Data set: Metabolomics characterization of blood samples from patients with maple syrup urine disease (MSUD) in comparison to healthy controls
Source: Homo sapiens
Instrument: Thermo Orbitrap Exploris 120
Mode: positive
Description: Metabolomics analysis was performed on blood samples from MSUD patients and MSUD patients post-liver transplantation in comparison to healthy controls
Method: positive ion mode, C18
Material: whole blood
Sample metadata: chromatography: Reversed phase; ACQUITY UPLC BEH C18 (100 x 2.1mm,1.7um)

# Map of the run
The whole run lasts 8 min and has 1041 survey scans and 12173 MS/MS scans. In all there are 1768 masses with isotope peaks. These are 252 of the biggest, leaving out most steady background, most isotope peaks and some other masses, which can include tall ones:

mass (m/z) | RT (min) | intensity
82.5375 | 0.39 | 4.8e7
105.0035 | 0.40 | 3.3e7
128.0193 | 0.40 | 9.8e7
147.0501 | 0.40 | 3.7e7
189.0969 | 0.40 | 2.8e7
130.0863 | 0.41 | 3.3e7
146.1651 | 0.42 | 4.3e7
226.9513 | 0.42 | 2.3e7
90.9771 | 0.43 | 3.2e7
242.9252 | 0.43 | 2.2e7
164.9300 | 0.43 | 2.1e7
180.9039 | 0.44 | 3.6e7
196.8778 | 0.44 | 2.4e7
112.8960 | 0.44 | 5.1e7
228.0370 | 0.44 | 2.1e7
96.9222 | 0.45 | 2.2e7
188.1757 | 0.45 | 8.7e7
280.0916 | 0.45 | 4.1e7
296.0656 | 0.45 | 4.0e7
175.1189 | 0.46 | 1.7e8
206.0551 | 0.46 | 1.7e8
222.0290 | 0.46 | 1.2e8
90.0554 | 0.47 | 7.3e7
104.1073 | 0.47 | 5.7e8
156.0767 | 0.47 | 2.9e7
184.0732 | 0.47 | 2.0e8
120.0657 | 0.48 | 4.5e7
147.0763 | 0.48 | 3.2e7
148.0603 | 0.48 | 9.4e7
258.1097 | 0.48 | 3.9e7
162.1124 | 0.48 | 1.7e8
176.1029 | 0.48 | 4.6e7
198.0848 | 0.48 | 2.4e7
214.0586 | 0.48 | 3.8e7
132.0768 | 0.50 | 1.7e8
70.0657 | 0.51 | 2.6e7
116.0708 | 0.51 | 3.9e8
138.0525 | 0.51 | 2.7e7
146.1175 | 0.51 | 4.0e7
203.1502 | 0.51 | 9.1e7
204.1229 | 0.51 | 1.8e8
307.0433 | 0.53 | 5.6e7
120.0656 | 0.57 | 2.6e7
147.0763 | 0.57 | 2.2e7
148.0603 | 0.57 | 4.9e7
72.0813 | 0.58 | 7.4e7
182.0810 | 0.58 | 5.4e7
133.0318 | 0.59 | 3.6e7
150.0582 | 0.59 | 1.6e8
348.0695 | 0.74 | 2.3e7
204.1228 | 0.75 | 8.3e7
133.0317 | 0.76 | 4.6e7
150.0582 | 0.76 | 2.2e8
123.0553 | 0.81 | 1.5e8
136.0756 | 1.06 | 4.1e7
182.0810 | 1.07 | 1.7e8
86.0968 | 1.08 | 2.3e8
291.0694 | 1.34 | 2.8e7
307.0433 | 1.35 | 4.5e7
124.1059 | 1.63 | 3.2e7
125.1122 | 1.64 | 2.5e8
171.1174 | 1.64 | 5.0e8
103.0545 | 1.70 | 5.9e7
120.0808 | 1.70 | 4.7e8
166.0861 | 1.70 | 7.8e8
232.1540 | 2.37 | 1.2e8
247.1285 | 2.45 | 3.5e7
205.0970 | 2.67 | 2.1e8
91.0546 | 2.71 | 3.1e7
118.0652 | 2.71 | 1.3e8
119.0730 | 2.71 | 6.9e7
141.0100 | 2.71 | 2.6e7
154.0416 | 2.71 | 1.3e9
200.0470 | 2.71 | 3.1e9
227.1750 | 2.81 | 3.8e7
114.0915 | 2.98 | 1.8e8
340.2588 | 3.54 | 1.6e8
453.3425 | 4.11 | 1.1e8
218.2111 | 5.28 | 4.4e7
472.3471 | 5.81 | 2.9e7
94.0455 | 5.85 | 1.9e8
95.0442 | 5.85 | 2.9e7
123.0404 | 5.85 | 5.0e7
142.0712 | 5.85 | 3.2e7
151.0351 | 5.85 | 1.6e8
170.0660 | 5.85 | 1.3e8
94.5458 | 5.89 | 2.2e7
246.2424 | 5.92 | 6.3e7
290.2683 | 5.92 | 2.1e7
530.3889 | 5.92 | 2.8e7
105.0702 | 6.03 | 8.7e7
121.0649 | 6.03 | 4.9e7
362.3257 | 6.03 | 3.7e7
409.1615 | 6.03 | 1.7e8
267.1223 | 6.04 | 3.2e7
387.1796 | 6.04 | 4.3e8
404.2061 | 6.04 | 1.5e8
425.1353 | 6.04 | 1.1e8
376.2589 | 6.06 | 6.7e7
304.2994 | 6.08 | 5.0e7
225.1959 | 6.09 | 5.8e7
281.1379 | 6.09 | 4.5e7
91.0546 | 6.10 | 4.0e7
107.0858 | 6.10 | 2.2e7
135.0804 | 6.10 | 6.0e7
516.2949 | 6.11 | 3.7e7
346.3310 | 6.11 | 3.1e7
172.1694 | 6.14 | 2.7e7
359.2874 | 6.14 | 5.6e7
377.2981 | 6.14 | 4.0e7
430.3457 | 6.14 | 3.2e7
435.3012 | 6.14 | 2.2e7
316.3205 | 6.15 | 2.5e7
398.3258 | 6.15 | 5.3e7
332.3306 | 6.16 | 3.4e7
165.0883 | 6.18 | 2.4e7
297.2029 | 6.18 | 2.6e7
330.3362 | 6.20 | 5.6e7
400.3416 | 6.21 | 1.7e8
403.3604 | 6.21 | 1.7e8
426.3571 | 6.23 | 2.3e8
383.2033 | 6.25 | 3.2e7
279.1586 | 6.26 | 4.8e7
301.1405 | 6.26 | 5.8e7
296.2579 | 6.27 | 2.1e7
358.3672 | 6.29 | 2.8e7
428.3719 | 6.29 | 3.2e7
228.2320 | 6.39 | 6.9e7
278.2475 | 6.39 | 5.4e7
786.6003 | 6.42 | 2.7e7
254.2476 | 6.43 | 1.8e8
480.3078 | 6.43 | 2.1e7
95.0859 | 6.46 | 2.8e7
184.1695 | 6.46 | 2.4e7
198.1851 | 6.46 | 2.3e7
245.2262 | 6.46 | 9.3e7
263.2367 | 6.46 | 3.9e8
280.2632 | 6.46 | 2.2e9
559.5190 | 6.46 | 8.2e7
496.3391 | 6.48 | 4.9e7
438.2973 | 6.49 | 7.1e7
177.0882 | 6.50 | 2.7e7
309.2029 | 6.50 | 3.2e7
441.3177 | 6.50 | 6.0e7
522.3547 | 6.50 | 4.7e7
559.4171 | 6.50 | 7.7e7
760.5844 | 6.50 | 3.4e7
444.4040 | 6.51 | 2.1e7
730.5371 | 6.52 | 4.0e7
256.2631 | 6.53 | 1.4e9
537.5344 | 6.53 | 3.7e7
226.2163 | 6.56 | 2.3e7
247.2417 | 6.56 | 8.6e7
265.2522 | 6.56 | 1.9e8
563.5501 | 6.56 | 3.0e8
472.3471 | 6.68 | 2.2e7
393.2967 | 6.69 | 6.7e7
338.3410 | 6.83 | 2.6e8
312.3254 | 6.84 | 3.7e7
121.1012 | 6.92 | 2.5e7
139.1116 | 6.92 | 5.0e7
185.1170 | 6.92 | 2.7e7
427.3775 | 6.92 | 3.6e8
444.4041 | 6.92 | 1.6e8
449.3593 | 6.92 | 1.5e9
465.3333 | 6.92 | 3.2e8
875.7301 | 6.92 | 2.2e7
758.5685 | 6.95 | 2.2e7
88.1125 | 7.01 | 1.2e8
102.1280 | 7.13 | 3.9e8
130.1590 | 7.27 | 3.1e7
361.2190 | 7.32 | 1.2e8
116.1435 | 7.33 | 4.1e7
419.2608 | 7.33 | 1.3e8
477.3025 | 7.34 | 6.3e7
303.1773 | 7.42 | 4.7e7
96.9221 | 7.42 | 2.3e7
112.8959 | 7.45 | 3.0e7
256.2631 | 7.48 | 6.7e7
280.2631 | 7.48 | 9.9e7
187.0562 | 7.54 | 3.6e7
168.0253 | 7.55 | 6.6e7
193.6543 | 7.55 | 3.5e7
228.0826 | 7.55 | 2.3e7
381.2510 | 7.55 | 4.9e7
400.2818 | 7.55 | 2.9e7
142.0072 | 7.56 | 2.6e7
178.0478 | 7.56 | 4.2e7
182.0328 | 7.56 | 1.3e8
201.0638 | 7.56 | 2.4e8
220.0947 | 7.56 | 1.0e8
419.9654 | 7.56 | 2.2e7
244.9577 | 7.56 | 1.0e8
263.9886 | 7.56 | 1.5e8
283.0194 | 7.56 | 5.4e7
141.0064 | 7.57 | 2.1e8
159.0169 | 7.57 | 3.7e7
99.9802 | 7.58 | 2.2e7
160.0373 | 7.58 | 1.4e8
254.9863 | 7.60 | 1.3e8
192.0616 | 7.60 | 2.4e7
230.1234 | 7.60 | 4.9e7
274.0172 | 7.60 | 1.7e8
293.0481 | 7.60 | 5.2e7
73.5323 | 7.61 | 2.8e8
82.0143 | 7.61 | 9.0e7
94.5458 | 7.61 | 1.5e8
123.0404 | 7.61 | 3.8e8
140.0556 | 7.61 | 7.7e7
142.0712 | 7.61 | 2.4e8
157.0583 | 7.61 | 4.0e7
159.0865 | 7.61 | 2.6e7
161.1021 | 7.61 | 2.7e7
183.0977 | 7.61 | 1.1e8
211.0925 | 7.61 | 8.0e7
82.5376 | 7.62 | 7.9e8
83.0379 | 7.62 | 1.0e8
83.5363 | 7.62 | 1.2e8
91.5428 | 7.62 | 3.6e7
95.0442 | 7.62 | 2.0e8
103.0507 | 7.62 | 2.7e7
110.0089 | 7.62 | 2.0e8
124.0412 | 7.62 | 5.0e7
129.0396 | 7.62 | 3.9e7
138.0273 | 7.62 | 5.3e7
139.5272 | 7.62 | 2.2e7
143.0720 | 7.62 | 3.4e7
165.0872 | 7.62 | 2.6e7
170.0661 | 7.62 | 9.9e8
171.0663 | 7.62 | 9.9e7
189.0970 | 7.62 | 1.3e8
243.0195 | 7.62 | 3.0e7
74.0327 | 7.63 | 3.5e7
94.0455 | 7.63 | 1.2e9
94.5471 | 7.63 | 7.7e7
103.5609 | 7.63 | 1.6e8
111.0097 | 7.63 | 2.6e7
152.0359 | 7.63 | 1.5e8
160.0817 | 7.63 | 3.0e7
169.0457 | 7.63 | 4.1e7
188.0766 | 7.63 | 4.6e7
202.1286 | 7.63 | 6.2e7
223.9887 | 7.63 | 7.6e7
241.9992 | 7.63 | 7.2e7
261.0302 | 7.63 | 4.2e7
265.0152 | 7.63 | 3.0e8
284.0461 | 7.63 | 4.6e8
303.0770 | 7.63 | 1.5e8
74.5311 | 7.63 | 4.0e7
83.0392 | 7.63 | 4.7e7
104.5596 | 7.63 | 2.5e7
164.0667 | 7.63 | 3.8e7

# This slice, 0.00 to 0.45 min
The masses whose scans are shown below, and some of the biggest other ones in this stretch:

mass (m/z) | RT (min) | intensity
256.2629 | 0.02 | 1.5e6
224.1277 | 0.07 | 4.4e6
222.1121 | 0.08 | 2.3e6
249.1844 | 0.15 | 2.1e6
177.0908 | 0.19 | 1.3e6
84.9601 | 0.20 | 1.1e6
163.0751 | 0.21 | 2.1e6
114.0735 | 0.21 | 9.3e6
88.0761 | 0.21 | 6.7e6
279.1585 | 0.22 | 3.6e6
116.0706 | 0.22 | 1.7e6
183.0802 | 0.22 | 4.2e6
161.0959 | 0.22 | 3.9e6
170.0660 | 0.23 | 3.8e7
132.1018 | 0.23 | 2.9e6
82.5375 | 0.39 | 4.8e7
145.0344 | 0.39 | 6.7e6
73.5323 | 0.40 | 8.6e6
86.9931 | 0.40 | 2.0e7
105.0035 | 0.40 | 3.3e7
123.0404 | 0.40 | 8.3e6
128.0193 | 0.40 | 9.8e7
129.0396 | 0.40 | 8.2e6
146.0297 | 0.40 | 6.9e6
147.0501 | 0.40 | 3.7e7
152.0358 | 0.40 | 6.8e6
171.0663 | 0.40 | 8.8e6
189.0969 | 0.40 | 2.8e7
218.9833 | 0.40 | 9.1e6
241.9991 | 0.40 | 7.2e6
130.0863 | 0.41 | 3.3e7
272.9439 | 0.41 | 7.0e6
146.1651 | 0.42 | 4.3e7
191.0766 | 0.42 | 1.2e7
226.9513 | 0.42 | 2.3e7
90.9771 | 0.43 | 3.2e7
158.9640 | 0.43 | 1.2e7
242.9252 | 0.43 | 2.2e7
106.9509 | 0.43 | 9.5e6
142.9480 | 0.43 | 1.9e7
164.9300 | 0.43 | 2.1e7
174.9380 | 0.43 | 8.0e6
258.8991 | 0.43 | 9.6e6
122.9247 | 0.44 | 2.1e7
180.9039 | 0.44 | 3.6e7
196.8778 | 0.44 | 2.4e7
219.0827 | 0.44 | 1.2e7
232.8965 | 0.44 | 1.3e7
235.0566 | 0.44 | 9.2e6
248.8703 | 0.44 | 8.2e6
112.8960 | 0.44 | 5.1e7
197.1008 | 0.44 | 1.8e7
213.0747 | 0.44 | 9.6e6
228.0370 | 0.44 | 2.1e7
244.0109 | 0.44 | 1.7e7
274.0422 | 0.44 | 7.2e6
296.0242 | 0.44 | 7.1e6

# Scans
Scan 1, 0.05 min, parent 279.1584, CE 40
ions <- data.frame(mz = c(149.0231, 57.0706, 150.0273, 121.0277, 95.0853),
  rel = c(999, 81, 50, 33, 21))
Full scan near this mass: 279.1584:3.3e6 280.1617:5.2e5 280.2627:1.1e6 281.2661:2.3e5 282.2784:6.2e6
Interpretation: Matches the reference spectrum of Dibutyl phthalate. Formula C16H22O4, ion [M+H]+, structure CCCCOC(=O)c1ccccc1C(=O)OCCCC. The isomer Diisobutyl phthalate (CC(C)COC(=O)c1ccccc1C(=O)OCC(C)C) fits about as well.
Annotated peaks: 57.0706 C4H9+ | 95.0853 C7H11+ loss of C9H12O4 | 121.0277 C7H5O2+ loss of C9H18O2 | 149.0231 C8H5O3+ loss of C8H18O

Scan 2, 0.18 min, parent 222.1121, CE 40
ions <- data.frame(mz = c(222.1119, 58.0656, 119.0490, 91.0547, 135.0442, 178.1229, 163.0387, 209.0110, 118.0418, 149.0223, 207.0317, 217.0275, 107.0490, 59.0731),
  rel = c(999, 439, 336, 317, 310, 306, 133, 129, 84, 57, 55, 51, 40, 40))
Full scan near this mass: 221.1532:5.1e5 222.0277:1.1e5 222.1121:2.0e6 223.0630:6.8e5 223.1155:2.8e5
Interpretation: Ion formula C12H16NO3+; adduct and structure open. Confidence 1.00.
Annotated peaks: 58.0656 C3H8N+ loss of C9H8O3 | 91.0547 C7H7+ loss of C5H9NO3 | 107.0490 C7H7O+ loss of C5H9NO2 | 118.0418 C8H6O+• | 119.0490 C8H7O+ loss of C4H9NO2 | 135.0442 C8H7O2+ loss of C4H9NO | 163.0387 C9H7O3+ loss of C3H9N | 178.1229 C11H16NO+ loss of CO2 | 222.1119 C12H16NO3+ (precursor)
Candidates for C12H16NO3 [M]+, with the chance of each: C[N+](C)(C)CC(=O)c1ccc(C(=O)O)cc1 (in silico): 0.14 | C[N+](C)(C)C(C(=O)O)C(=O)c1ccccc1 (in silico): 0.03 | something else: 0.83

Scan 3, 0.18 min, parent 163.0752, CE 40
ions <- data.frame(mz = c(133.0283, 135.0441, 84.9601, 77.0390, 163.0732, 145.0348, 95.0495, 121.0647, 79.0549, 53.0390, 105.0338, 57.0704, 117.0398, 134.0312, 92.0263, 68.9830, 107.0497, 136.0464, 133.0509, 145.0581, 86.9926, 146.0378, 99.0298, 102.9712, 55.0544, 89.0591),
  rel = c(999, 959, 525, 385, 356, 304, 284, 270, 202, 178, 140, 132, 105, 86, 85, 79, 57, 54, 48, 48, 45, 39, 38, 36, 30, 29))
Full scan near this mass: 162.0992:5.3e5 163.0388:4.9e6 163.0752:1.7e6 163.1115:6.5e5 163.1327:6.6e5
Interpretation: Ion formula C10H11O2+; adduct and structure open. Confidence 0.99.
Annotated peaks: 53.0390 C4H5+ loss of C6H6O2 | 77.0390 C6H5+ loss of C4H6O2 | 79.0549 C6H7+ loss of C4H4O2 | 95.0495 C6H7O+ loss of C4H4O | 105.0338 C7H5O+ loss of C3H6O | 107.0497 C7H7O+ loss of C3H4O | 121.0647 C8H9O+ loss of C2H2O | 133.0283 C8H5O2+ loss of C2H6 | 135.0441 C8H7O2+ loss of C2H4
Candidates for C10H12O3 [M+H-H2O]+, with the chance of each: Ethyl 4-methoxybenzoate, CCOC(=O)c1ccc(OC)cc1: 0.20 | something else: 0.80

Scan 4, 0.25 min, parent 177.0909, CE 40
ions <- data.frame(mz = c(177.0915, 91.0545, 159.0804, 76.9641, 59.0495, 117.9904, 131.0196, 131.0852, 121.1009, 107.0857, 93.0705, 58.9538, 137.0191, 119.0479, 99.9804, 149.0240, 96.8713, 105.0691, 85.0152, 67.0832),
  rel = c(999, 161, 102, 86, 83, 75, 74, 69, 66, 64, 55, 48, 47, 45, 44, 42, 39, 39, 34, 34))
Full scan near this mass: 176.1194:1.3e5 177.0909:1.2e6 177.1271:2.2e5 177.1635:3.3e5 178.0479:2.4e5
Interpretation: Ion formula C11H13O2+; adduct and structure open. Confidence 0.97.
Annotated peaks: 59.0495 C3H7O+ loss of C8H6O | 91.0545 C7H7+ loss of C4H6O2 | 93.0705 C7H9+ loss of C4H4O2 | 105.0691 C8H9+ loss of C3H4O2 | 107.0857 C8H11+ loss of C3H2O2 | 121.1009 C9H13+ loss of C2O2 | 131.0852 C10H11+ loss of CH2O2 | 159.0804 C11H11O+ loss of H2O | 177.0915 C11H13O2+ (precursor)
Candidates for C11H12O2 [M+H]+, with the chance of each: Allyl phenylacetate, C=CCOC(=O)Cc1ccccc1: 0.21 | something else: 0.79

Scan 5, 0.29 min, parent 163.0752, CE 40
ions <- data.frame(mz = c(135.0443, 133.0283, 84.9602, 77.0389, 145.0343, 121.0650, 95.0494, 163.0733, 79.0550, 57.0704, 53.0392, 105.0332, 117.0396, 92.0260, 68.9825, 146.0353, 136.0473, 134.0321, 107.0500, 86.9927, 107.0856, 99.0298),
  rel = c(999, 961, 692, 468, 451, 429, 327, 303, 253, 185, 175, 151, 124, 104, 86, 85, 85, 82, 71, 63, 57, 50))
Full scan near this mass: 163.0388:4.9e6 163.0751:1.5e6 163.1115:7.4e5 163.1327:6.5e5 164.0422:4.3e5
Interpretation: Ion formula C10H11O2+; adduct and structure open. Confidence 0.99.
Annotated peaks: 53.0392 C4H5+ loss of C6H6O2 | 77.0389 C6H5+ loss of C4H6O2 | 79.0550 C6H7+ loss of C4H4O2 | 92.0260 C6H4O+• | 95.0494 C6H7O+ loss of C4H4O | 105.0332 C7H5O+ loss of C3H6O | 107.0500 C7H7O+ loss of C3H4O | 107.0856 C8H11+ loss of C2O2 | 121.0650 C8H9O+ loss of C2H2O | 133.0283 C8H5O2+ loss of C2H6 | 135.0443 C8H7O2+ loss of C2H4
Candidates for C10H12O3 [M+H-H2O]+, with the chance of each: Ethyl 4-methoxybenzoate, CCOC(=O)c1ccc(OC)cc1: 0.20 | something else: 0.80

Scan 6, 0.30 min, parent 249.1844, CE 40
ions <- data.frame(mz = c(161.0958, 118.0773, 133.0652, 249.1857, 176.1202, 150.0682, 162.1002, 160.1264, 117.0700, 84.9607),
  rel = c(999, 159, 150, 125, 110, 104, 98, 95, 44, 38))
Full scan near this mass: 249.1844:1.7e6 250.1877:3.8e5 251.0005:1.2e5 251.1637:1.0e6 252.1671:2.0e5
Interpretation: Ion formula C16H25O2+; adduct and structure open. Confidence 0.98.
Annotated peaks: 117.0700 C9H9+ loss of C7H16O2 | 118.0773 C9H10+• | 133.0652 C9H9O+ loss of C7H16O | 150.0682 C9H10O2+• | 161.0958 C11H13O+ loss of C5H12O | 176.1202 C12H16O+• | 249.1857 C16H25O2+ (precursor)

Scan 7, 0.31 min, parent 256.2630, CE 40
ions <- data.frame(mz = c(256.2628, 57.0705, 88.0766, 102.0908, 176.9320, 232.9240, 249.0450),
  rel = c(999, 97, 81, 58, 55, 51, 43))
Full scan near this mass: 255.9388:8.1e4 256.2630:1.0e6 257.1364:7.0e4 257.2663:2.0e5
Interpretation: Ion formula C16H34NO+; adduct and structure open. Confidence 0.96.
Annotated peaks: 57.0705 C4H9+ loss of C12H25NO | 88.0766 C4H10NO+ loss of C12H24 | 102.0908 C5H12NO+ loss of C11H22 | 256.2628 C16H34NO+ (precursor)
Candidates for C16H33NO [M+H]+, with the chance of each: 4-Dodecylmorpholine, CCCCCCCCCCCCN1CCOCC1: 0.31 | Palmitamide, CCCCCCCCCCCCCCCC(N)=O: 0.10 | something else: 0.59

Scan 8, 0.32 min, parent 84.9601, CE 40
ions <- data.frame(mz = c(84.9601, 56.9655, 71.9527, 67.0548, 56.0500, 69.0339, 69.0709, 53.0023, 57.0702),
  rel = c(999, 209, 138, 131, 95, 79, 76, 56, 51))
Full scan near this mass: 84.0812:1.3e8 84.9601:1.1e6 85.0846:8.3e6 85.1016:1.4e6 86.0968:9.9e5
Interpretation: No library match. No formula scored well. Neutral losses: CO to 56.9655. The spectrum may be mixed.

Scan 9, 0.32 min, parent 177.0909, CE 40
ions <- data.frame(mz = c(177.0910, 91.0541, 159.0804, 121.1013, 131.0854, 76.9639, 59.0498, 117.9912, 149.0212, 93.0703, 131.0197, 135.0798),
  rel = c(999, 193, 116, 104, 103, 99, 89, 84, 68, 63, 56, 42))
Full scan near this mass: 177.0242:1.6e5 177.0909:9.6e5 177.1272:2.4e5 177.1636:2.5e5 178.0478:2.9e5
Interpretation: Ion formula C11H13O2+; adduct and structure open. Confidence 0.97.
Annotated peaks: 59.0498 C3H7O+ loss of C8H6O | 91.0541 C7H7+ loss of C4H6O2 | 93.0703 C7H9+ loss of C4H4O2 | 121.1013 C9H13+ loss of C2O2 | 131.0854 C10H11+ loss of CH2O2 | 135.0798 C9H11O+ loss of C2H2O | 159.0804 C11H11O+ loss of H2O | 177.0910 C11H13O2+ (precursor)
Candidates for C11H12O2 [M+H]+, with the chance of each: Allyl phenylacetate, C=CCOC(=O)Cc1ccccc1: 0.21 | something else: 0.79

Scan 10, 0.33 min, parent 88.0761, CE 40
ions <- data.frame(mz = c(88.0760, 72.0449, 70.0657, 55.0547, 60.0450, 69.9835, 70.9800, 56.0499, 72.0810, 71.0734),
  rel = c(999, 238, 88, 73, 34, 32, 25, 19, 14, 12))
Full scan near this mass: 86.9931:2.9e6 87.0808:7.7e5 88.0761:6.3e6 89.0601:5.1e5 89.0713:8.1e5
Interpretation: Ion formula C4H10NO+; adduct and structure open. Confidence 0.92.
Annotated peaks: 56.0499 C3H6N+ loss of CH4O | 60.0450 C2H6NO+ loss of C2H4 | 70.0657 C4H8N+ loss of H2O | 72.0449 C3H6NO+ loss of CH4 | 88.0760 C4H10NO+ (precursor)
Candidates for C4H9NO [M+H]+, with the chance of each: Isobutyramide, CC(C)C(N)=O: 0.34 | Dimethylacetamide, CC(=O)N(C)C: 0.17 | Butyramide, CCCC(N)=O: 0.13 | 2-amino-2-methylcyclopropan-1-ol, CC1(N)CC1O: 0.04 | butanal oxime, CCCC=NO: 0.04 | something else: 0.28

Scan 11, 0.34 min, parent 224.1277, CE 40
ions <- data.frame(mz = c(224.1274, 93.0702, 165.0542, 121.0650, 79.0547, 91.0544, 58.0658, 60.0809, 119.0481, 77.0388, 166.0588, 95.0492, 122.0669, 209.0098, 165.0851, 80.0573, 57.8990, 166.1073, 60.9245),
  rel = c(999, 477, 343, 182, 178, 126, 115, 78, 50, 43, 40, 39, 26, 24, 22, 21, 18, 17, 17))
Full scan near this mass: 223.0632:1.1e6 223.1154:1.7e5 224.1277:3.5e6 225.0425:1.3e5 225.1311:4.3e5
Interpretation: Ion formula C12H18NO3+; adduct and structure open. Confidence 1.00.
Annotated peaks: 58.0658 C3H8N+ loss of C9H10O3 | 60.0809 C3H10N+ loss of C9H8O3 | 77.0388 C6H5+ loss of C6H13NO3 | 79.0547 C6H7+ loss of C6H11NO3 | 91.0544 C7H7+ loss of C5H11NO3 | 93.0702 C7H9+ loss of C5H9NO3 | 95.0492 C6H7O+ loss of C6H11NO2 | 121.0650 C8H9O+ loss of C4H9NO2 | 165.0542 C9H9O3+ loss of C3H9N | 224.1274 C12H18NO3+ (precursor)
Candidates for C12H18NO3 [M]+, with the chance of each: tyrosine betaine, C[N+](C)(C)C(Cc1ccc(O)cc1)C(=O)O: 0.10 | C[N+](C)(C)CC(OC(=O)O)c1ccccc1 (in silico): 0.05 | something else: 0.85

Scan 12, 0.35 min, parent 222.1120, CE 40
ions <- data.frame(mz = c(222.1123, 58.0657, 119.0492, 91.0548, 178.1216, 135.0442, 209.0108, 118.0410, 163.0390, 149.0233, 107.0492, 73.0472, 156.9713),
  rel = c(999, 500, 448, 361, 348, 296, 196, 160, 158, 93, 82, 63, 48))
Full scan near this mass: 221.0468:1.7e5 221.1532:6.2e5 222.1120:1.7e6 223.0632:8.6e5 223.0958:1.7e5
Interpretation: Ion formula C12H16NO3+; adduct and structure open. Confidence 1.00.
Annotated peaks: 58.0657 C3H8N+ loss of C9H8O3 | 91.0548 C7H7+ loss of C5H9NO3 | 107.0492 C7H7O+ loss of C5H9NO2 | 118.0410 C8H6O+• | 119.0492 C8H7O+ loss of C4H9NO2 | 135.0442 C8H7O2+ loss of C4H9NO | 149.0233 C8H5O3+ loss of C4H11N | 163.0390 C9H7O3+ loss of C3H9N | 222.1123 C12H16NO3+ (precursor)
Candidates for C12H16NO3 [M]+, with the chance of each: C[N+](C)(C)CC(=O)c1ccc(C(=O)O)cc1 (in silico): 0.14 | C[N+](C)(C)C(C(=O)O)C(=O)c1ccccc1 (in silico): 0.03 | something else: 0.83

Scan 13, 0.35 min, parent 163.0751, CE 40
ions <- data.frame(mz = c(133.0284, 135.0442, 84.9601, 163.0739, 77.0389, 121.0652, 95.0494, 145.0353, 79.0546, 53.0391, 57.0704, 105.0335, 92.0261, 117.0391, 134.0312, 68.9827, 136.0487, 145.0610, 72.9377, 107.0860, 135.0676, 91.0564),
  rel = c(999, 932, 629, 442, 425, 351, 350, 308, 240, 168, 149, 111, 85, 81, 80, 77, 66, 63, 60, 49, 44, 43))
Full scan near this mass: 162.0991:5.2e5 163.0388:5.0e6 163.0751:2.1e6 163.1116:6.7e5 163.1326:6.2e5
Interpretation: Ion formula C10H11O2+; adduct and structure open. Confidence 0.99.
Annotated peaks: 53.0391 C4H5+ loss of C6H6O2 | 77.0389 C6H5+ loss of C4H6O2 | 79.0546 C6H7+ loss of C4H4O2 | 95.0494 C6H7O+ loss of C4H4O | 105.0335 C7H5O+ loss of C3H6O | 107.0860 C8H11+ loss of C2O2 | 121.0652 C8H9O+ loss of C2H2O | 133.0284 C8H5O2+ loss of C2H6 | 135.0442 C8H7O2+ loss of C2H4 | 163.0739 C10H11O2+ (precursor)
Candidates for C10H12O3 [M+H-H2O]+, with the chance of each: Ethyl 4-methoxybenzoate, CCOC(=O)c1ccc(OC)cc1: 0.20 | something else: 0.80

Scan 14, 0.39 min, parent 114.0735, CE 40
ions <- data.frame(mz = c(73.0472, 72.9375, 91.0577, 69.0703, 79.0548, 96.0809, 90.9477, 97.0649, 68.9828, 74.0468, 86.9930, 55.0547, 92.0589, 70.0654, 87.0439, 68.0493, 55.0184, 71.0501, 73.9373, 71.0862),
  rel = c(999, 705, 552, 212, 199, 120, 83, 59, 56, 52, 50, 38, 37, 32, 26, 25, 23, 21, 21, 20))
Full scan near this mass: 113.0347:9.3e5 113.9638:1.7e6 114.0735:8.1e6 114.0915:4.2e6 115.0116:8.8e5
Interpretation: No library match. No formula scored well.

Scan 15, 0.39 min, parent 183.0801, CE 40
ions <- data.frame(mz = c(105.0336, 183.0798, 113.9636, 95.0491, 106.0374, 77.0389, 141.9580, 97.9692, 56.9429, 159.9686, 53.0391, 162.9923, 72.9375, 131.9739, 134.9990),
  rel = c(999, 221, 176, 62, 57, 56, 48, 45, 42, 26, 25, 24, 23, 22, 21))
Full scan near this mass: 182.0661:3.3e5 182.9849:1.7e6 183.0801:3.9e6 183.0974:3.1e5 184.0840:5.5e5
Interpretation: [M+H]+ of C13H10O; a weak lead is Benzophenone, O=C(c1ccccc1)c1ccccc1 or something close to it. Confidence 0.68.
Annotated peaks: 77.0389 C6H5+ loss of C7H6O | 95.0491 C6H7O+ loss of C7H4 | 105.0336 C7H5O+ loss of C6H6 | 183.0798 C13H11O+ (precursor)
Candidates for C13H10O [M+H]+, with the chance of each: Benzophenone, O=C(c1ccccc1)c1ccccc1: 0.48 | something else: 0.52

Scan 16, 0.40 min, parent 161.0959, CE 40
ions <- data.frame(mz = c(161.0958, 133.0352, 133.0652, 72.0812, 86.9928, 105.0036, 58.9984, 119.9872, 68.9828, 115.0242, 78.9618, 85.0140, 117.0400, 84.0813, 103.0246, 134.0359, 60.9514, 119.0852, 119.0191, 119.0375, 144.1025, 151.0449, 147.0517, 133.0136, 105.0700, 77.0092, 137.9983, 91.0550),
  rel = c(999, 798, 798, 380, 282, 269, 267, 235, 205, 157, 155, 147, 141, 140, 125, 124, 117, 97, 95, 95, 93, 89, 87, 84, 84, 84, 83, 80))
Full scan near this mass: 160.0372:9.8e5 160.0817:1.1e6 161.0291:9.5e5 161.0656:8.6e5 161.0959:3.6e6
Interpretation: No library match. No formula scored well. Neutral losses: C2H4 to 133.0652, C2H2O to 119.0852. Small ions: 119.0852 C9H11+, 105.0700 C8H9+, 84.0813 C5H10N+.

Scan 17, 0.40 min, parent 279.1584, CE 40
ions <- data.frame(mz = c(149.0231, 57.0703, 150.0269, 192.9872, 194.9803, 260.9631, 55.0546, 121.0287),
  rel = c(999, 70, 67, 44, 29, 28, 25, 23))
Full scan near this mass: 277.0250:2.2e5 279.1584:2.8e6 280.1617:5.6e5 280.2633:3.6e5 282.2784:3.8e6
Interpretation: [M+H]+ of C16H22O4; a weak lead is Dibutyl phthalate, CCCCOC(=O)c1ccccc1C(=O)OCCCC or something close to it. Confidence 0.66.
Annotated peaks: 57.0703 C4H9+ | 149.0231 C8H5O3+ loss of C8H18O

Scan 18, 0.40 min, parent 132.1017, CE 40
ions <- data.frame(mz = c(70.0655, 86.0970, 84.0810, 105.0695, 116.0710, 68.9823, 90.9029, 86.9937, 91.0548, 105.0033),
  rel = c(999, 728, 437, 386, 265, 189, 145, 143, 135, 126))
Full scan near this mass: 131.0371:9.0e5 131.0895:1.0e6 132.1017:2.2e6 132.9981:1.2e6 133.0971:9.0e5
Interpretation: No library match. No formula scored well. Neutral losses: CH2O2 to 86.0970. Small ions: 116.0710 C5H10NO2+, 86.0970 C5H12N+, 84.0810 C5H10N+, 70.0655 C4H8N+.

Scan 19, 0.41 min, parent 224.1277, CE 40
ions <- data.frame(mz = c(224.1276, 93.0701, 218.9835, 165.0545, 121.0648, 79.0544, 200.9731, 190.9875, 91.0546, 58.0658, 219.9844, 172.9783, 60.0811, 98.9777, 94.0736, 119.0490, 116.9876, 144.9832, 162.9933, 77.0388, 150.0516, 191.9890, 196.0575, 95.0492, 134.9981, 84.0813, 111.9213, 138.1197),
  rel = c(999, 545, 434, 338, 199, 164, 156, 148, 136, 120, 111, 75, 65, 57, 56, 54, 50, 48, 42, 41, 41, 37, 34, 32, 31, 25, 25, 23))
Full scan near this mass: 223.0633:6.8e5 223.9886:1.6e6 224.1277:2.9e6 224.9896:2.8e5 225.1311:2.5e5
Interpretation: Tentative composition C12H18NO3+. A better scan would help confirm this. Confidence 0.71.
Annotated peaks: 58.0658 C3H8N+ loss of C9H10O3 | 60.0811 C3H10N+ loss of C9H8O3 | 77.0388 C6H5+ loss of C6H13NO3 | 79.0544 C6H7+ loss of C6H11NO3 | 84.0813 C5H10N+ loss of C7H8O3 | 91.0546 C7H7+ loss of C5H11NO3 | 93.0701 C7H9+ loss of C5H9NO3 | 95.0492 C6H7O+ loss of C6H11NO2 | 119.0490 C8H7O+ loss of C4H11NO2 | 121.0648 C8H9O+ loss of C4H9NO2 | 165.0545 C9H9O3+ loss of C3H9N | 224.1276 C12H18NO3+ (precursor)

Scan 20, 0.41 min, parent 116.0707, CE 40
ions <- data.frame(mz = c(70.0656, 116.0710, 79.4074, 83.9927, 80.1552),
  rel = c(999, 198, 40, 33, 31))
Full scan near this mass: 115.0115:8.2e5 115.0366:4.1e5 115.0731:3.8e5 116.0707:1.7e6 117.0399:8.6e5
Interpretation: [M+H]+ of C5H9NO2, probably Proline, O=C(O)C1CCCN1. A better scan would help confirm this. Confidence 0.86.
Annotated peaks: 70.0656 C4H8N+ pyrrolinium (proline/pyrrolidine immonium) | 116.0710 C5H10NO2+ (precursor)
Candidates for C5H9NO2 [M+H]+, with the chance of each: Proline, O=C(O)C1CCCN1: 0.86 | something else: 0.14

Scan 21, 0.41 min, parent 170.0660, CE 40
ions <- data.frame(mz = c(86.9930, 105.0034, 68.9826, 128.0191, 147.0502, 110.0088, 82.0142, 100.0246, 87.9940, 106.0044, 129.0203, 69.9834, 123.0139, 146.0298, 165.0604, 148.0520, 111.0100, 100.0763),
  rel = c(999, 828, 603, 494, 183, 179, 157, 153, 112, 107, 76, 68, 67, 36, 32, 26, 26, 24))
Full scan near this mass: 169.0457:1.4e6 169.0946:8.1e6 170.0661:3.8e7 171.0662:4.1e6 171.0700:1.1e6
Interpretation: Likely magnesium adduct ion: MgC6H12NO3+. Confidence 0.86.

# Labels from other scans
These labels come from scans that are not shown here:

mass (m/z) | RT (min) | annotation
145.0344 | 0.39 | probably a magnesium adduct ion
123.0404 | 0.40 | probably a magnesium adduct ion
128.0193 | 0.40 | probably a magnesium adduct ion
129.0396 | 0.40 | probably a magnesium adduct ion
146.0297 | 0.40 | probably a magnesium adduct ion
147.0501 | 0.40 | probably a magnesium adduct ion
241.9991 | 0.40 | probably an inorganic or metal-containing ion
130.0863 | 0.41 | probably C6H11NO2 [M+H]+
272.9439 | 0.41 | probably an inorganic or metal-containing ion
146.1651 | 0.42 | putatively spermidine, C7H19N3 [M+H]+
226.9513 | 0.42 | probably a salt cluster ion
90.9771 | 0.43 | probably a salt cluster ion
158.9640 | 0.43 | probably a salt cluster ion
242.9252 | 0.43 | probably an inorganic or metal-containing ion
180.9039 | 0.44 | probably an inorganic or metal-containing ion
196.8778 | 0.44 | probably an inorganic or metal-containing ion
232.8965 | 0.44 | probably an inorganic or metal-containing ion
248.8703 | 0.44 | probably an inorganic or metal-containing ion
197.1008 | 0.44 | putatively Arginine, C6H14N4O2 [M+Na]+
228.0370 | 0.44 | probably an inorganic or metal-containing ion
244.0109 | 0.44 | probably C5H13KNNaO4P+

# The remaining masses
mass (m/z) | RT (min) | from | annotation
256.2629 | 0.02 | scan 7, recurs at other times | C16H34NO+ (perhaps background, or a peak's tail)
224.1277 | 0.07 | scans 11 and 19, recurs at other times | C12H18NO3+ (perhaps background, or a peak's tail)
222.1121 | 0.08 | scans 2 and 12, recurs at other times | C12H16NO3+ (perhaps background, or a peak's tail)
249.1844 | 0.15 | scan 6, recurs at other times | C16H25O2+ (perhaps background, or a peak's tail)
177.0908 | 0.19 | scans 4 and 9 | C11H13O2+
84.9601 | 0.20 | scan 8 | unassigned
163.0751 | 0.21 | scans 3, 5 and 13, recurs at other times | C10H11O2+ (perhaps background, or a peak's tail)
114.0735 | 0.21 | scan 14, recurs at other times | unassigned (perhaps background, or a peak's tail)
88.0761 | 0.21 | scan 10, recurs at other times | C4H10NO+ (perhaps background, or a peak's tail)
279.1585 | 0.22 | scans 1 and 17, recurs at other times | putatively Dibutyl phthalate or an isomer, C16H22O4 [M+H]+, usually a lab contaminant (perhaps background, or a peak's tail)
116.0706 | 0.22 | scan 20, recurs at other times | likely Proline, C5H9NO2 [M+H]+ (perhaps background, or a peak's tail)
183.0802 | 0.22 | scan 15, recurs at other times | tentatively Benzophenone or an isomer, C13H10O [M+H]+, usually a lab contaminant (perhaps background, or a peak's tail)
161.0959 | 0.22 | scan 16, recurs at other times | unassigned (perhaps background, or a peak's tail)
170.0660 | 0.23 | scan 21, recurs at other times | probably a magnesium adduct ion (perhaps background, or a peak's tail)
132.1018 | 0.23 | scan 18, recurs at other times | unassigned (perhaps background, or a peak's tail)
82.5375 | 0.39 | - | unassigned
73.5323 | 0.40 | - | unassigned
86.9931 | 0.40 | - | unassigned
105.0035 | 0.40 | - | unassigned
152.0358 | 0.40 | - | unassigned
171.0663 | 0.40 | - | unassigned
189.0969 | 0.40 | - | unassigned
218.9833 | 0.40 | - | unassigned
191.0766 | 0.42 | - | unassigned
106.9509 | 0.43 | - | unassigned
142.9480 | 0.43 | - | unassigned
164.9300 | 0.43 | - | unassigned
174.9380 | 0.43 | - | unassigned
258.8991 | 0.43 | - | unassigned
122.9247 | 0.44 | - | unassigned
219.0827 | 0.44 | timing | probably [M+2Na-H]+ of the molecule that gives 197.1008 (putatively Arginine)
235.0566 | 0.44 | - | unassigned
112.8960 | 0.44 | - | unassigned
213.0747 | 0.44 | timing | probably [M+K]+ of the molecule that gives 197.1008 (putatively Arginine)
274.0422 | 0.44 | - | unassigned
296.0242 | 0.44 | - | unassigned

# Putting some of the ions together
- At 0.44 min, 3 masses probably come from one molecule, putatively Arginine (C6H14N4O2): 197.1008 [M+Na]+, 213.0747 [M+K]+ and 219.0827 [M+2Na-H]+.